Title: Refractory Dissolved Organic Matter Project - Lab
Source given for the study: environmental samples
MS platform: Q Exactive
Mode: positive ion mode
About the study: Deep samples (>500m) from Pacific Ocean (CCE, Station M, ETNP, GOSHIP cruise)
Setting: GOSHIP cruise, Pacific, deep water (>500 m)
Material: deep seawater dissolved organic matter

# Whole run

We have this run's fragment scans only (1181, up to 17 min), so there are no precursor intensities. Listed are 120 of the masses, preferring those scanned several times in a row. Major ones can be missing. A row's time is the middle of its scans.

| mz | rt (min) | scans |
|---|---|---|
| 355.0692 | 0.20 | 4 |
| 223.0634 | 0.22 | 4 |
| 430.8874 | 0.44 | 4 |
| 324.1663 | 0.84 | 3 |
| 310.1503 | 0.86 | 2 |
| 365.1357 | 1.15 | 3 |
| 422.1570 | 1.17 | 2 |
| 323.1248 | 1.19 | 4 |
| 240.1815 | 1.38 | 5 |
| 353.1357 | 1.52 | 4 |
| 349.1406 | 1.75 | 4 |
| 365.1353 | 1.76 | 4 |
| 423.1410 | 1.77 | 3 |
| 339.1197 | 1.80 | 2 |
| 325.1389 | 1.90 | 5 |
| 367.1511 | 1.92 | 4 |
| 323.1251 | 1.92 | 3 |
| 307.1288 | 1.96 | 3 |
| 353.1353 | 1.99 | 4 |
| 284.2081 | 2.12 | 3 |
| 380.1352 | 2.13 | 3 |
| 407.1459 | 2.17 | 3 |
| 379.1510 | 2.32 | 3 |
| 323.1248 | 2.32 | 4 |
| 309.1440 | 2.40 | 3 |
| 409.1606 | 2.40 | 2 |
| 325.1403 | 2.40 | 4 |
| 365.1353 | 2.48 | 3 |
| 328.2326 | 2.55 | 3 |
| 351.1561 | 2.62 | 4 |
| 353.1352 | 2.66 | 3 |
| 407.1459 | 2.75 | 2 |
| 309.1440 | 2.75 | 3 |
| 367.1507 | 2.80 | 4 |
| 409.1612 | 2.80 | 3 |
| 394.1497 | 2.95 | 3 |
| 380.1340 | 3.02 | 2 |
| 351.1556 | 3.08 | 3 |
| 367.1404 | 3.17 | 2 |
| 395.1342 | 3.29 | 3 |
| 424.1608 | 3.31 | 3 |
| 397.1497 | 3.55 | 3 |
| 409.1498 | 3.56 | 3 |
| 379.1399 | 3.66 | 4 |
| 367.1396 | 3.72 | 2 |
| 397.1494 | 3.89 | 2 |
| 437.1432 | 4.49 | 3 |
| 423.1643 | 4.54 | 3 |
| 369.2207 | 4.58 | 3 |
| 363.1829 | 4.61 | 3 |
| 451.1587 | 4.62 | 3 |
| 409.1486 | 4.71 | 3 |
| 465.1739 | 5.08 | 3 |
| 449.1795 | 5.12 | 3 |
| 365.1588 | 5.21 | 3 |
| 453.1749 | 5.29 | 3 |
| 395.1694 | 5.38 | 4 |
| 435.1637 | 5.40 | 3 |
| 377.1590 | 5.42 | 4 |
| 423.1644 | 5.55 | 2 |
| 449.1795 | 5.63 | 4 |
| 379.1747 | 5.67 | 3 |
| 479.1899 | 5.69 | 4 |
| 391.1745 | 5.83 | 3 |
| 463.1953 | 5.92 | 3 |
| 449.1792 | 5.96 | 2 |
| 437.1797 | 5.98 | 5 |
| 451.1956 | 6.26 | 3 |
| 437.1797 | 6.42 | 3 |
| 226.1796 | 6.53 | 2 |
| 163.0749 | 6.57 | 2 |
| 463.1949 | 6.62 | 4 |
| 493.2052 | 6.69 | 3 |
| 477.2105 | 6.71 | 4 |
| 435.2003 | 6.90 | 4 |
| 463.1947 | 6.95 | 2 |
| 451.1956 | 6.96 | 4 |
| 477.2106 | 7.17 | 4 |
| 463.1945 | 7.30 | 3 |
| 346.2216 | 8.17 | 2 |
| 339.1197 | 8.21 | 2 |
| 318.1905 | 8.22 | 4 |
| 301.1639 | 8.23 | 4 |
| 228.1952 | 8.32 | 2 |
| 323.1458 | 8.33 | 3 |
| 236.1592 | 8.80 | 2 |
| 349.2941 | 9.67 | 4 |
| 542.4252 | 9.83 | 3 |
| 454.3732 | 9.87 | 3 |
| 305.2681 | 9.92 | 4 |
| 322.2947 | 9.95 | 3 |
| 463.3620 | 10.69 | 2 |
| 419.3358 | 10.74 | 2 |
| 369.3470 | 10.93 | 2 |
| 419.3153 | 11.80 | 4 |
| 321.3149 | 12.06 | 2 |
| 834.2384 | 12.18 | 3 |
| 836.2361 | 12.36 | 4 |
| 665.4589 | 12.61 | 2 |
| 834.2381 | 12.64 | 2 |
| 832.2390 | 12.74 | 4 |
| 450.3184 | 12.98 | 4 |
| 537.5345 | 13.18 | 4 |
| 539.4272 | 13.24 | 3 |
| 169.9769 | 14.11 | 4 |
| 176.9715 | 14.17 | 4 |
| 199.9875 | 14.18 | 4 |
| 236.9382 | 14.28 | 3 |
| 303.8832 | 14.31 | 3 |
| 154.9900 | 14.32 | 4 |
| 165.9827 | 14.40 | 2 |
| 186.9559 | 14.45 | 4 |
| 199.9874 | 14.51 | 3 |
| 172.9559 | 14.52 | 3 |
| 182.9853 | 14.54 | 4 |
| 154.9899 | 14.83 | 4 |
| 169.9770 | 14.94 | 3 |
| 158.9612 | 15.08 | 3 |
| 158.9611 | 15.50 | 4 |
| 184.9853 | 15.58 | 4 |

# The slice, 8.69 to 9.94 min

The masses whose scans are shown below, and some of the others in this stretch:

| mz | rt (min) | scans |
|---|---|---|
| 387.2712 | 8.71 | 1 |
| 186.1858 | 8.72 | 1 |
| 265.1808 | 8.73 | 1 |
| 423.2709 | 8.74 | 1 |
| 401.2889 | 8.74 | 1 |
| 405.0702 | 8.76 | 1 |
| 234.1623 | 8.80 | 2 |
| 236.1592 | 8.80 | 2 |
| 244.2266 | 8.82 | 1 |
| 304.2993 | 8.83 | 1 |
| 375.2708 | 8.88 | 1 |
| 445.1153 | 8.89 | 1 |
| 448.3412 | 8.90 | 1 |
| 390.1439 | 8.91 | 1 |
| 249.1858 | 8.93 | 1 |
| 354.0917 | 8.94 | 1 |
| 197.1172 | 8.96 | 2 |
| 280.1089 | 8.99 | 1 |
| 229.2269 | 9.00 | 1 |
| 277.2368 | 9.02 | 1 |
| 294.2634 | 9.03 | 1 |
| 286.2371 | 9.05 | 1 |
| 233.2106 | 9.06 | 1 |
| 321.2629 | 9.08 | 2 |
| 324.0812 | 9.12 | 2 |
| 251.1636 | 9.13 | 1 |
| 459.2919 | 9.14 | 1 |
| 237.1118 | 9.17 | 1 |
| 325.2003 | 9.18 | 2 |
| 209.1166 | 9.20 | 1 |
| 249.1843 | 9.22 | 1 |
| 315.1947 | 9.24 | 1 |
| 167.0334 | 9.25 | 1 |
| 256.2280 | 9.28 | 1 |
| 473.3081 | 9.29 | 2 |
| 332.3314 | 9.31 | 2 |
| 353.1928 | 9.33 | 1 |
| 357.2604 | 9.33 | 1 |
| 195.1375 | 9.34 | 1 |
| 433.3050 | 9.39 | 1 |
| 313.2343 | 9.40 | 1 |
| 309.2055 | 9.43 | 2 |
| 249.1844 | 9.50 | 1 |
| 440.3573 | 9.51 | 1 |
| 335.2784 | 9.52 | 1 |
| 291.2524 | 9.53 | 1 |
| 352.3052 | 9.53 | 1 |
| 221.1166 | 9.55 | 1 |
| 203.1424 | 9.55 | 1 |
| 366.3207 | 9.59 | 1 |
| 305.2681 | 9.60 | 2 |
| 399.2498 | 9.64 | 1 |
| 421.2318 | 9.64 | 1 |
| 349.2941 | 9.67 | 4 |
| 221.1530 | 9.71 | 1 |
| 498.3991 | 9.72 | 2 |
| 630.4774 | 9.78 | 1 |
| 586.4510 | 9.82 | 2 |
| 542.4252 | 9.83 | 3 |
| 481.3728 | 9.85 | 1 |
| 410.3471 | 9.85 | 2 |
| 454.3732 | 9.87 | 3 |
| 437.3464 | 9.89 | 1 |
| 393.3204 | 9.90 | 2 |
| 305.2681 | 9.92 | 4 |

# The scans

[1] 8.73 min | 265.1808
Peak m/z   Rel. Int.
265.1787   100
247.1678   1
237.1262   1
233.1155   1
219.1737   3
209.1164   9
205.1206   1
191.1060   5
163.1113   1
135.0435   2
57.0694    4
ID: Ion C16H25O3+, likely [M+H]+ of C16H24O3; structure open. (p = 0.94).
Chance of each structure for C16H24O3 [M+H]+:
  2-(3,5-ditert-butyl-4-hydroxyphenyl)acetic acid, CC(C)(C)c1cc(CC(=O)O)cc(C(C)(C)C)c1O, p=16%
  1-(3,5-ditert-butyl-4-hydroxyphenyl)-2-hydroxyethanone, CC(C)(C)c1cc(C(=O)CO)cc(C(C)(C)C)c1O (in silico), p=3%
  none of these, p=81%
Assigned peaks:
  57.0694 C4H9+
  135.0435 C8H7O2+
  163.1113 C11H15O+
  191.1060 C12H15O2+ (loss of C4H10O)
  205.1206 C13H17O2+ (loss of C3H8O)
  209.1164 C12H17O3+ (loss of C4H8)
  219.1737 C15H23O+ (loss of CH2O2)
  247.1678 C16H23O2+ (loss of H2O)
  265.1787 C16H25O3+ (precursor)

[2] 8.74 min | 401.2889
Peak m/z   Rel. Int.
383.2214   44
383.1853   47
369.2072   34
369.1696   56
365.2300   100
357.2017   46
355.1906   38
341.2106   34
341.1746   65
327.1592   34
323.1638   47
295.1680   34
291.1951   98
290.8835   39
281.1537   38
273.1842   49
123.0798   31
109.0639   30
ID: Fragments with one fitting formula: 123.0798 C8H11O+. No confident formula. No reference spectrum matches.

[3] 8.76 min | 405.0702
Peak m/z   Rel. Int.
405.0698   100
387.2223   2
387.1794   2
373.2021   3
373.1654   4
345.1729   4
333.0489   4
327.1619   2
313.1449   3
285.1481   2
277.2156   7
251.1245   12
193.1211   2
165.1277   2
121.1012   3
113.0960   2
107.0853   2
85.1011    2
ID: Fragments with one fitting formula: 121.1012 C9H13+, 113.0960 C7H13O+, 107.0853 C8H11+, 85.1011 C6H13+. No confident formula. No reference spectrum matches.

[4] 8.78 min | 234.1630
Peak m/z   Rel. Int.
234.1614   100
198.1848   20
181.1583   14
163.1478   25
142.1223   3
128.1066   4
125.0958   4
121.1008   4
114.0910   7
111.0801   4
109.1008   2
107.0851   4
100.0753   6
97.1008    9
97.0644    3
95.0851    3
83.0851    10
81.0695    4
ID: Neutral losses: HCl to 198.1848. Fragments with one fitting formula: 163.1478 C12H19+, 142.1223 C8H16NO+, 128.1066 C7H14NO+, 114.0910 C6H12NO+, 100.0753 C5H10NO+, 97.1008 C7H13+, 83.0851 C6H11+. No confident formula. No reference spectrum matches.

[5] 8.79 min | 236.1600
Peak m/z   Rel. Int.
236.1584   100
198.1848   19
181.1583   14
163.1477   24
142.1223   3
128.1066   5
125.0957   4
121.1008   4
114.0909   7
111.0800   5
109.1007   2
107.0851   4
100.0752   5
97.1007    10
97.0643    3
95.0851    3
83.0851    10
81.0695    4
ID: Fragments with one fitting formula: 163.1477 C12H19+, 142.1223 C8H16NO+, 128.1066 C7H14NO+, 125.0957 C8H13O+, 114.0909 C6H12NO+, 111.0800 C7H11O+, 109.1007 C8H13+, 100.0752 C5H10NO+, 97.1007 C7H13+, 97.0643 C6H9O+, 95.0851 C7H11+, 83.0851 C6H11+, 81.0695 C6H9+. No confident formula. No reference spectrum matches.

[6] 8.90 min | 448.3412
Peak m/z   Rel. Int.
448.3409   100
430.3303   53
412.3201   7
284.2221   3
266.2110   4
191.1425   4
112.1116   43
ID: Ion formula C27H46NO4+; adduct and structure open. (p = 1.00). Likely class: Steroids and steroid derivatives.
Assigned peaks:
  112.1116 C7H14N+
  191.1425 C13H19O+
  266.2110 C16H28NO2+
  412.3201 C27H42NO2+ (loss of 2 H2O)
  430.3303 C27H44NO3+ (loss of H2O)
  448.3409 C27H46NO4+ (precursor)

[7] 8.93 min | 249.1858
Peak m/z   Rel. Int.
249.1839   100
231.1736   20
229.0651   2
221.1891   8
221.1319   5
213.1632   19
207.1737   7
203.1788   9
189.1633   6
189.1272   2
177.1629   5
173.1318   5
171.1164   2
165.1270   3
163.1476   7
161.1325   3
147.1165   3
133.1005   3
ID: Ion C16H25O2+, likely [M+H]+ of C16H24O2; structure open. (p = 0.75).
Assigned peaks:
  133.1005 C10H13+
  147.1165 C11H15+
  161.1325 C12H17+ (loss of C4H8O2)
  163.1476 C12H19+ (loss of C4H6O2)
  165.1270 C11H17O+ (loss of C5H8O)
  171.1164 C13H15+
  173.1318 C13H17+ (loss of C3H8O2)
  177.1629 C13H21+ (loss of C3H4O2)
  189.1272 C13H17O+ (loss of C3H8O)
  189.1633 C14H21+ (loss of C2H4O2)
  203.1788 C15H23+ (loss of CH2O2)
  207.1737 C14H23O+ (loss of C2H2O)
  213.1632 C16H21+ (loss of 2 H2O)
  221.1891 C15H25O+ (loss of CO)
  231.1736 C16H23O+ (loss of H2O)
  249.1839 C16H25O2+ (precursor)

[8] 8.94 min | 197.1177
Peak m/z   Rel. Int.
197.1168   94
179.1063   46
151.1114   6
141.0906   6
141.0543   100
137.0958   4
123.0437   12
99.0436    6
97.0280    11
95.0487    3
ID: Ion C11H17O3+, likely [M+H]+ of C11H16O3; structure open. (p = 0.85).
Chance of each structure for C11H16O3 [M+H]+:
  5,5-dimethyl-2-(2-oxopropyl)cyclohexane-1,3-dione, CC(=O)CC1C(=O)CC(C)(C)CC1=O, p=7%
  2-tert-butyl-4,8-dioxatricyclo[4.2.1.03,7]nonan-5-one, CC(C)(C)C1C2CC3C(=O)OC1C3O2, p=3%
  none of these, p=90%
Assigned peaks:
  97.0280 C5H5O2+
  99.0436 C5H7O2+ (loss of C6H10O)
  123.0437 C7H7O2+ (loss of C4H10O)
  141.0543 C7H9O3+ (loss of C4H8)
  141.0906 C8H13O2+ (loss of C3H4O)
  151.1114 C10H15O+ (loss of CH2O2)
  179.1063 C11H15O2+ (loss of H2O)
  197.1168 C11H17O3+ (precursor)

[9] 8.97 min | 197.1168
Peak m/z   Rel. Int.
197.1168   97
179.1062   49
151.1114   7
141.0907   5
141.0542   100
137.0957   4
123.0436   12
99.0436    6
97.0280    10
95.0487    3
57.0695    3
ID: Ion C11H17O3+, likely [M+H]+ of C11H16O3; structure open. (p = 0.85).
Chance of each structure for C11H16O3 [M+H]+:
  5,5-dimethyl-2-(2-oxopropyl)cyclohexane-1,3-dione, CC(=O)CC1C(=O)CC(C)(C)CC1=O, p=7%
  2-tert-butyl-4,8-dioxatricyclo[4.2.1.03,7]nonan-5-one, CC(C)(C)C1C2CC3C(=O)OC1C3O2, p=3%
  none of these, p=90%
Assigned peaks:
  97.0280 C5H5O2+
  99.0436 C5H7O2+ (loss of C6H10O)
  123.0436 C7H7O2+ (loss of C4H10O)
  141.0542 C7H9O3+ (loss of C4H8)
  141.0907 C8H13O2+ (loss of C3H4O)
  151.1114 C10H15O+ (loss of CH2O2)
  179.1062 C11H15O2+ (loss of H2O)
  197.1168 C11H17O3+ (precursor)

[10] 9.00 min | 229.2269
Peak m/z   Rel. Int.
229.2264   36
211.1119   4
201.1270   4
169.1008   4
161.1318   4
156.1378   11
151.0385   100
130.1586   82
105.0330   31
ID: Ion formula probably C13H29N2O+. The call may need more than this one scan.

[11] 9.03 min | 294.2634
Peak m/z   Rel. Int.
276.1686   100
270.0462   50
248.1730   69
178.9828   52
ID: Ion formula probably C15H36NO4+. Another ion of the same compound would help confirm this.

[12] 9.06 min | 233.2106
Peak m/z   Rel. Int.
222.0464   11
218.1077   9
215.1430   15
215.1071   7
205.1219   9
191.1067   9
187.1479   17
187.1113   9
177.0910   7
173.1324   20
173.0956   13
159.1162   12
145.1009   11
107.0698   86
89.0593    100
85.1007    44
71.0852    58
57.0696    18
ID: Ion C13H29O3+, likely [M+H]+ of C13H28O3; structure open. (p = 0.95). Likely class: Organooxygen compounds.
Chance of each structure for C13H28O3 [M+H]+:
  2-(2-nonoxyethoxy)ethanol, CCCCCCCCCOCCOCCO, p=33%
  2-[2-(7-methyloctoxy)ethoxy]ethanol, CC(C)CCCCCCOCCOCCO, p=3%
  none of these, p=64%
Assigned peaks:
  57.0696 C4H9+
  71.0852 C5H11+
  85.1007 C6H13+
  107.0698 C4H11O3+

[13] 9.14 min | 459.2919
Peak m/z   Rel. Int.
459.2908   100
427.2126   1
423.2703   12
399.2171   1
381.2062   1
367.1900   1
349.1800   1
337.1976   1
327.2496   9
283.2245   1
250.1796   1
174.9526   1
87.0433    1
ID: Ion formula probably C22H44NaO8+. (p = 0.83).
Assigned peaks:
  87.0433 C4H7O2+
  283.2245 C17H31O3+
  327.2496 C17H36NaO4+
  459.2908 C22H44NaO8+ (precursor)

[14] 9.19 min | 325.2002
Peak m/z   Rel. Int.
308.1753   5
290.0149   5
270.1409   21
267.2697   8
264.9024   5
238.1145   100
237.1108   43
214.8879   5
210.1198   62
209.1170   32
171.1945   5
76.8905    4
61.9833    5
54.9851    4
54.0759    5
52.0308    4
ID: Ion formula probably C18H29O5+. A better scan would help confirm this. Some main peaks are unassigned, so the spectrum may be mixed.

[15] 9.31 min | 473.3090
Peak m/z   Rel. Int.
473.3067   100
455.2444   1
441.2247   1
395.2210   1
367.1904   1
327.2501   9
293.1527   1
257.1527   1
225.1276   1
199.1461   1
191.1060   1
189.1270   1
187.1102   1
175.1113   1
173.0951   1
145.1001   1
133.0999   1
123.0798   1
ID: Neutral losses: C6H10O4 to 327.2501. Fragments with one fitting formula: 145.1001 C11H13+, 133.0999 C10H13+, 123.0798 C8H11O+. No confident formula. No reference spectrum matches.

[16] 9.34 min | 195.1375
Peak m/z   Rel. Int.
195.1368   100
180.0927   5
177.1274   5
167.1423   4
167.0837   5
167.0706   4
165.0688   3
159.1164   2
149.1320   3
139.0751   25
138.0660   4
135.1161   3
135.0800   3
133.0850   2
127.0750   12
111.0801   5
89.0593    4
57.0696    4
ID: Ion C12H19O2+, likely [M+H]+ of C12H18O2; structure open. (p = 0.79).
Chance of each structure for C12H18O2 [M+H]+:
  CC(C)=CCC1(C)C(=O)CCCC1=O (in silico), p=8%
  2-tert-butyl-6-hydroxy-4,4-dimethylcyclohexa-2,5-dien-1-one, CC1(C)C=C(O)C(=O)C(C(C)(C)C)=C1, p=4%
  none of these, p=88%
Assigned peaks:
  57.0696 C4H9+
  111.0801 C7H11O+ (loss of C5H8O)
  127.0750 C7H11O2+ (loss of C5H8)
  135.0800 C9H11O+ (loss of C3H8O)
  135.1161 C10H15+ (loss of C2H4O2)
  138.0660 C8H10O2+•
  139.0751 C8H11O2+ (loss of C4H8)
  149.1320 C11H17+ (loss of CH2O2)
  159.1164 C12H15+ (loss of 2 H2O)
  167.1423 C11H19O+ (loss of CO)
  177.1274 C12H17O+ (loss of H2O)
  195.1368 C12H19O2+ (precursor)

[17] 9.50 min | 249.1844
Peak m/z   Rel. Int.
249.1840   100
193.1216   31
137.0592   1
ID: [M+H]+ of C16H24O2, probably 3',5'-Bis(tert-butyl)-4'-hydroxyacetophenone, CC(=O)c1cc(C(C)(C)C)c(O)c(C(C)(C)C)c1. (p = 0.85).
Chance of each structure for C16H24O2 [M+H]+:
  3',5'-Bis(tert-butyl)-4'-hydroxyacetophenone, CC(=O)c1cc(C(C)(C)C)c(O)c(C(C)(C)C)c1, p=85%
  1-(3,5-dibutyl-4-hydroxyphenyl)ethanone, CCCCc1cc(C(C)=O)cc(CCCC)c1O, p=4%
  none of these, p=11%
Assigned peaks:
  193.1216 C12H17O2+ (*c1cc(C(C)=O)cc(C(C)(C)C)c1O)
  249.1840 C16H25O2+ (precursor)

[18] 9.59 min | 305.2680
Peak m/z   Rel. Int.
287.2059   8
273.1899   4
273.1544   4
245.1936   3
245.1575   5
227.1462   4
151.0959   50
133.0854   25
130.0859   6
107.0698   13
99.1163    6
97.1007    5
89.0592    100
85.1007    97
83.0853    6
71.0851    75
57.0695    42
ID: [M+H]+ of C17H36O4; a weak lead is 2-[2-(2-undecoxyethoxy)ethoxy]ethanol, CCCCCCCCCCCOCCOCCOCCO or something close to it. (p = 0.70). Likely class: Organooxygen compounds.
Assigned peaks:
  57.0695 C4H9+
  71.0851 C5H11+
  83.0853 C6H11+
  85.1007 C6H13+
  97.1007 C7H13+
  99.1163 C7H15+
  107.0698 C4H11O3+
  151.0959 C6H15O4+

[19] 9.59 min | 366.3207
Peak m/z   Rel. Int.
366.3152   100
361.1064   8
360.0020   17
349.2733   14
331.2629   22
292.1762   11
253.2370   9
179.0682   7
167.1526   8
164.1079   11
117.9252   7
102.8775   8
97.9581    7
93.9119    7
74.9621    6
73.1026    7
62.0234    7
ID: Ion formula C19H44NO5+; adduct and structure open. Another ion of the same compound would help confirm this.

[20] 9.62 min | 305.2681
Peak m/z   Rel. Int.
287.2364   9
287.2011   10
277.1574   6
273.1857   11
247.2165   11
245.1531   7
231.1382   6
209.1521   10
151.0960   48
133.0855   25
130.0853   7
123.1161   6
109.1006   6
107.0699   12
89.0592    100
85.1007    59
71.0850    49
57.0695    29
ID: [M+H]+ of C17H36O4; a weak lead is 2-[2-(2-undecoxyethoxy)ethoxy]ethanol, CCCCCCCCCCCOCCOCCOCCO or something close to it. (p = 0.68). Likely class: Organooxygen compounds.
Assigned peaks:
  57.0695 C4H9+
  71.0850 C5H11+
  85.1007 C6H13+
  107.0699 C4H11O3+
  109.1006 C8H13+
  123.1161 C9H15+
  151.0960 C6H15O4+

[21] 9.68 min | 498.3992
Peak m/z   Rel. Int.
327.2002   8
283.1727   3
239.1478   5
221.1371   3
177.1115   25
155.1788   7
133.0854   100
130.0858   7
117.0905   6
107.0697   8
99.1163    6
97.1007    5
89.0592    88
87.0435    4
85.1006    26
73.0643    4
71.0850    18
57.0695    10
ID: [M+NH4]+ of C25H52O8; a weak lead is CCCCCCCCCCCOCCOCCOCCOCCOCCOCCOCCO or something close to it. (p = 0.54). Likely class: Organooxygen compounds.
Assigned peaks:
  57.0695 C4H9+
  71.0850 C5H11+
  85.1006 C6H13+
  87.0435 C4H7O2+
  89.0592 C4H9O2+
  97.1007 C7H13+
  99.1163 C7H15+
  107.0697 C4H11O3+
  117.0905 C6H13O2+
  133.0854 C6H13O3+
  155.1788 C11H23+
  177.1115 C8H17O4+
  239.1478 C10H23O6+
  327.2002 C14H31O8+

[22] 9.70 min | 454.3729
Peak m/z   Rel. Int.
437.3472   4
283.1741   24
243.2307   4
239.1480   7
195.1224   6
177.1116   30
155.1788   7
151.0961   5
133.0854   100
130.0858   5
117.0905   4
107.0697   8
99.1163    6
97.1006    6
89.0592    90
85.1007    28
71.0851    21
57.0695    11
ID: [M+NH4]+ of C23H48O7; a weak lead is CCCCCCCCCCCOCCOCCOCCOCCOCCOCCO or something close to it. (p = 0.65). Likely class: Organooxygen compounds.
Assigned peaks:
  57.0695 C4H9+
  71.0851 C5H11+
  85.1007 C6H13+
  89.0592 C4H9O2+
  97.1006 C7H13+
  99.1163 C7H15+
  107.0697 C4H11O3+
  117.0905 C6H13O2+
  133.0854 C6H13O3+
  151.0961 C6H15O4+
  155.1788 C11H23+
  177.1116 C8H17O4+
  195.1224 C8H19O5+
  239.1480 C10H23O6+
  243.2307 C15H31O2+
  283.1741 C12H27O7+

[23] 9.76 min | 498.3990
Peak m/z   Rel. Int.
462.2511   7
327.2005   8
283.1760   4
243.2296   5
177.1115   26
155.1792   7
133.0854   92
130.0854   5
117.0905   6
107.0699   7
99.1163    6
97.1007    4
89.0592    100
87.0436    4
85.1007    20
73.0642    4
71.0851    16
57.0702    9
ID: [M+NH4]+ of C25H52O8; a weak lead is CCCCCCCCCCCOCCOCCOCCOCCOCCOCCOCCO or something close to it. (p = 0.54). Likely class: Organooxygen compounds.
Assigned peaks:
  57.0702 C4H9+
  71.0851 C5H11+
  73.0642 C4H9O+
  85.1007 C6H13+
  87.0436 C4H7O2+
  89.0592 C4H9O2+
  99.1163 C7H15+
  107.0699 C4H11O3+
  117.0905 C6H13O2+
  133.0854 C6H13O3+
  155.1792 C11H23+
  177.1115 C8H17O4+
  327.2005 C14H31O8+

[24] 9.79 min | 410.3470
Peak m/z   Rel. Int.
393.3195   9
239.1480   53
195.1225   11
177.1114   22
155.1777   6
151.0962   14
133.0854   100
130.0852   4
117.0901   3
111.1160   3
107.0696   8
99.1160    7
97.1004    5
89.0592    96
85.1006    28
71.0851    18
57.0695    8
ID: [M+NH4]+ of C21H44O6; a weak lead is 2-[2-[2-[2-(2-undecoxyethoxy)ethoxy]ethoxy]ethoxy]ethanol, CCCCCCCCCCCOCCOCCOCCOCCOCCO or something close to it. (p = 0.65). Likely class: Organooxygen compounds.
Assigned peaks:
  57.0695 C4H9+
  71.0851 C5H11+
  85.1006 C6H13+
  97.1004 C7H13+
  99.1160 C7H15+
  107.0696 C4H11O3+
  151.0962 C6H15O4+
  195.1225 C8H19O5+
  239.1480 C10H23O6+
  393.3195 C21H45O6+ (loss of NH3)

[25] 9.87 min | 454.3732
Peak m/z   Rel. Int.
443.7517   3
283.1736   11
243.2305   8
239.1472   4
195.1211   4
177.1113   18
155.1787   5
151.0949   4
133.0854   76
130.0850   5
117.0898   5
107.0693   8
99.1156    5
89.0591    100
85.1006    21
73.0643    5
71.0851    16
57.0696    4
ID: [M+NH4]+ of C23H48O7; a weak lead is CCCCCCCCCCCOCCOCCOCCOCCOCCOCCO or something close to it. (p = 0.65). Likely class: Organooxygen compounds.
Assigned peaks:
  57.0696 C4H9+
  71.0851 C5H11+
  73.0643 C4H9O+
  85.1006 C6H13+
  89.0591 C4H9O2+
  99.1156 C7H15+
  107.0693 C4H11O3+
  117.0898 C6H13O2+
  133.0854 C6H13O3+
  155.1787 C11H23+
  177.1113 C8H17O4+
  195.1211 C8H19O5+
  239.1472 C10H23O6+
  243.2305 C15H31O2+
  283.1736 C12H27O7+

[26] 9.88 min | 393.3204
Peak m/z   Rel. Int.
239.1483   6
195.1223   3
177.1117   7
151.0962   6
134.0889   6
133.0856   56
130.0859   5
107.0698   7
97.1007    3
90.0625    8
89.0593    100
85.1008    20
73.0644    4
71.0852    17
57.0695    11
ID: Appears at about the same time as scan 24, and the two masses fit one molecule, C21H44O6, as [M+NH4]+ there and [M+H]+ here. [M+H]+ of C21H44O6; a weak lead is 2-[2-[2-[2-(2-undecoxyethoxy)ethoxy]ethoxy]ethoxy]ethanol, CCCCCCCCCCCOCCOCCOCCOCCOCCO or something close to it. (p = 0.70). Likely class: Organooxygen compounds.
Assigned peaks:
  57.0695 C4H9+
  71.0852 C5H11+
  85.1008 C6H13+
  107.0698 C4H11O3+
  151.0962 C6H15O4+
  239.1483 C10H23O6+

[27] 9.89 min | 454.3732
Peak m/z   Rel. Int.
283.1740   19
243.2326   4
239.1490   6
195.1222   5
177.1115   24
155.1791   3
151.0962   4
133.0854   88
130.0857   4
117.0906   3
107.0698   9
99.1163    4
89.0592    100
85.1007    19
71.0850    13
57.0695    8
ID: [M+NH4]+ of C23H48O7; a weak lead is CCCCCCCCCCCOCCOCCOCCOCCOCCOCCO or something close to it. (p = 0.65). Likely class: Organooxygen compounds.
Assigned peaks:
  57.0695 C4H9+
  71.0850 C5H11+
  85.1007 C6H13+
  89.0592 C4H9O2+
  99.1163 C7H15+
  107.0698 C4H11O3+
  133.0854 C6H13O3+
  177.1115 C8H17O4+
  195.1222 C8H19O5+
  283.1740 C12H27O7+

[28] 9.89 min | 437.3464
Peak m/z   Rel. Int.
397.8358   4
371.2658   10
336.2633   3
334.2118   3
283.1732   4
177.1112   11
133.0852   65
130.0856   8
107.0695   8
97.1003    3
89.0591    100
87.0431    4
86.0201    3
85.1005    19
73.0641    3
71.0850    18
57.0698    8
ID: Comes out with scan 22, and together they fit one molecule, C23H48O7, as [M+NH4]+ there and [M+H]+ here. [M+H]+ of C23H48O7; a weak lead is CCCCCCCCCCCOCCOCCOCCOCCOCCOCCO or something close to it. (p = 0.59). Likely class: Organooxygen compounds.
Assigned peaks:
  57.0698 C4H9+
  71.0850 C5H11+
  85.1005 C6H13+
  89.0591 C4H9O2+
  107.0695 C4H11O3+
  133.0852 C6H13O3+
  177.1112 C8H17O4+

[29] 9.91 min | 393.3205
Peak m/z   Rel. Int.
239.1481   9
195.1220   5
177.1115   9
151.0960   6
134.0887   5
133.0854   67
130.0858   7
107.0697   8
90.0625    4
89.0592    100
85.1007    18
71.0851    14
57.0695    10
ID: Comes out with scan 24, and the two masses fit one molecule, C21H44O6, as [M+NH4]+ there and [M+H]+ here. [M+H]+ of C21H44O6; a weak lead is 2-[2-[2-[2-(2-undecoxyethoxy)ethoxy]ethoxy]ethoxy]ethanol, CCCCCCCCCCCOCCOCCOCCOCCOCCO or something close to it. (p = 0.70). Likely class: Organooxygen compounds.
Assigned peaks:
  57.0695 C4H9+
  71.0851 C5H11+
  85.1007 C6H13+
  107.0697 C4H11O3+
  151.0960 C6H15O4+
  195.1220 C8H19O5+
  239.1481 C10H23O6+

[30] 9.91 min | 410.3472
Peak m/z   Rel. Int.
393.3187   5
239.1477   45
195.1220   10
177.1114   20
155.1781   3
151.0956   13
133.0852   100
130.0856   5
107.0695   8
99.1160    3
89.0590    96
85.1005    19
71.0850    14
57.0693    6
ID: [M+NH4]+ of C21H44O6; a weak lead is 2-[2-[2-[2-(2-undecoxyethoxy)ethoxy]ethoxy]ethoxy]ethanol, CCCCCCCCCCCOCCOCCOCCOCCOCCO or something close to it. (p = 0.65). Likely class: Organooxygen compounds.
Assigned peaks:
  57.0693 C4H9+
  71.0850 C5H11+
  85.1005 C6H13+
  107.0695 C4H11O3+
  151.0956 C6H15O4+
  195.1220 C8H19O5+
  239.1477 C10H23O6+
  393.3187 C21H45O6+ (loss of NH3)

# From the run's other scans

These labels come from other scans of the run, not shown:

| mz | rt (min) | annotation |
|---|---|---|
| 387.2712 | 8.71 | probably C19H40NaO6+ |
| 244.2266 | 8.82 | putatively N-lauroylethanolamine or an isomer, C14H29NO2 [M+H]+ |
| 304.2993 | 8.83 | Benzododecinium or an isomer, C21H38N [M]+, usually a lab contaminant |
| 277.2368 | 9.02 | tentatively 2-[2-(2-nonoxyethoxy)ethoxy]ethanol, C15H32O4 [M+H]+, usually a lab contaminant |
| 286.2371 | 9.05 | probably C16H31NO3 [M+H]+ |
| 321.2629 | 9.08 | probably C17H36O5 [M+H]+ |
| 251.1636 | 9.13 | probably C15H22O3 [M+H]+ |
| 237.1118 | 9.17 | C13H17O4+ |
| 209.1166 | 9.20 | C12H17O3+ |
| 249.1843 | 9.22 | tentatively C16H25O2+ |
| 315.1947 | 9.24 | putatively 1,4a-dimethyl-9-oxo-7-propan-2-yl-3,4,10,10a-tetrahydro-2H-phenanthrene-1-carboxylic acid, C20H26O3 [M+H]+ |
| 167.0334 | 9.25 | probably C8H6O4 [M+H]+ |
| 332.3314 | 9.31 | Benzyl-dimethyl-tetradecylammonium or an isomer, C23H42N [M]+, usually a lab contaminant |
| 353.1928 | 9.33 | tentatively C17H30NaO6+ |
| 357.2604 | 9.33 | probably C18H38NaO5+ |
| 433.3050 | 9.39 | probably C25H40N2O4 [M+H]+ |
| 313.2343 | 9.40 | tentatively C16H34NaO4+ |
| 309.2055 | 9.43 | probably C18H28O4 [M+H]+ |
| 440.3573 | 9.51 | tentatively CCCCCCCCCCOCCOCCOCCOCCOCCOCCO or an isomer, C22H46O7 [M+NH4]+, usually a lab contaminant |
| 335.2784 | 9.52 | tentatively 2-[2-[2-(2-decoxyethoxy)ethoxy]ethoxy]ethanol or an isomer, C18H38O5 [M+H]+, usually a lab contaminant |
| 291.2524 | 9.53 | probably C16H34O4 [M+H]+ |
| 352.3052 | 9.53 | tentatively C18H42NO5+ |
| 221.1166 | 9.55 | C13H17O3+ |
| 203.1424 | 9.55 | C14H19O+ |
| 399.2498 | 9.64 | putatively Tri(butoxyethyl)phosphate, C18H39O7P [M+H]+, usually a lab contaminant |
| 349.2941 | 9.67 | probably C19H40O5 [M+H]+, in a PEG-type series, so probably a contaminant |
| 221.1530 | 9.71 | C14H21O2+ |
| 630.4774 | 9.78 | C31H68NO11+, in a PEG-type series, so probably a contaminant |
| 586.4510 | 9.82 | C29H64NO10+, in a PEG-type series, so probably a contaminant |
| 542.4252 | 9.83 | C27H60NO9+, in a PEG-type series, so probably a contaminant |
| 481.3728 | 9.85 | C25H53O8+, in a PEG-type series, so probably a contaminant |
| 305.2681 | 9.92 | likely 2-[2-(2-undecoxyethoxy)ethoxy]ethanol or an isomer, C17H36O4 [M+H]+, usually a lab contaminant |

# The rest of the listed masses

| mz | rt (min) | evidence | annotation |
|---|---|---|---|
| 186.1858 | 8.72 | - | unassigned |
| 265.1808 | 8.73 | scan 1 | probably C16H24O3 [M+H]+ |
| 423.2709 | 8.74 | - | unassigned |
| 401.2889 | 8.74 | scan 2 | unassigned |
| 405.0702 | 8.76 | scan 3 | unassigned |
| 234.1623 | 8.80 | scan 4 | unassigned |
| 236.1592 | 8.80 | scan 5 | unassigned |
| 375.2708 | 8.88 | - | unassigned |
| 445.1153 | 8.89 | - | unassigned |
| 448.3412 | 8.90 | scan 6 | C27H46NO4+ |
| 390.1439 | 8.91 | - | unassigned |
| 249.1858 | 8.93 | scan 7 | probably C16H24O2 [M+H]+ |
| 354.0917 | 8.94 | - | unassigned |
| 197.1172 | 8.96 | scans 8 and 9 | probably C11H16O3 [M+H]+ |
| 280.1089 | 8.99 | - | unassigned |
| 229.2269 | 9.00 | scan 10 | tentatively C13H29N2O+ |
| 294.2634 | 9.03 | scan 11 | tentatively C15H36NO4+ |
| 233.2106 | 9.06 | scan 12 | probably C13H28O3 [M+H]+ |
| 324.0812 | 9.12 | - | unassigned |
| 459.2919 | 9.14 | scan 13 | tentatively C22H44NaO8+ |
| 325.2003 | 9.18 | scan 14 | tentatively C18H29O5+ (the spectrum may be mixed) |
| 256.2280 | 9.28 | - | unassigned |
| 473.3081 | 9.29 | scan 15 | unassigned |
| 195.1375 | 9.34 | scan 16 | probably C12H18O2 [M+H]+ |
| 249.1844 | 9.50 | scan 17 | likely 3',5'-Bis(tert-butyl)-4'-hydroxyacetophenone, C16H24O2 [M+H]+, usually a lab contaminant |
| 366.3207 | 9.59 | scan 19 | probably C19H44NO5+, in a PEG-type series, so probably a contaminant |
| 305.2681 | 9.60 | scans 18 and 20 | tentatively 2-[2-(2-undecoxyethoxy)ethoxy]ethanol or an isomer, C17H36O4 [M+H]+, usually a lab contaminant |
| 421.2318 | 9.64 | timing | probably [M+Na]+ of the molecule that gives 399.2498 (putatively Tri(butoxyethyl)phosphate), usually a lab contaminant |
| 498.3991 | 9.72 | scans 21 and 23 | tentatively CCCCCCCCCCCOCCOCCOCCOCCOCCOCCOCCO or an isomer, C25H52O8 [M+NH4]+, usually a lab contaminant |
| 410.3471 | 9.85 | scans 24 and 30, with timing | probably [M+NH4]+ of the molecule that gives 393.3204 (C21H44O6), usually a lab contaminant |
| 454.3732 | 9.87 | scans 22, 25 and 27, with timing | probably [M+NH4]+ of the molecule that gives 437.3464 (tentatively CCCCCCCCCCCOCCOCCOCCOCCOCCOCCO or an isomer), usually a lab contaminant |
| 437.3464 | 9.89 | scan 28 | tentatively CCCCCCCCCCCOCCOCCOCCOCCOCCOCCO or an isomer, C23H48O7 [M+H]+, usually a lab contaminant |
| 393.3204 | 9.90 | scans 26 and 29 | tentatively 2-[2-[2-[2-(2-undecoxyethoxy)ethoxy]ethoxy]ethoxy]ethanol or an isomer, C21H44O6 [M+H]+, usually a lab contaminant |

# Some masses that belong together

- At 9.64 min, 2 masses probably come from one molecule, putatively Tri(butoxyethyl)phosphate (C18H39O7P), usually a lab contaminant: 399.2498 [M+H]+ and 421.2318 [M+Na]+.
- At 9.89 min, 2 masses probably come from one molecule, tentatively CCCCCCCCCCCOCCOCCOCCOCCOCCOCCO or an isomer (C23H48O7), usually a lab contaminant: 437.3464 [M+H]+ and 454.3732 [M+NH4]+.
- At 9.90 min, 2 masses probably come from one molecule, tentatively 2-[2-[2-[2-(2-undecoxyethoxy)ethoxy]ethoxy]ethoxy]ethanol or an isomer (C21H44O6), usually a lab contaminant: 393.3204 [M+H]+ and 410.3471 [M+NH4]+.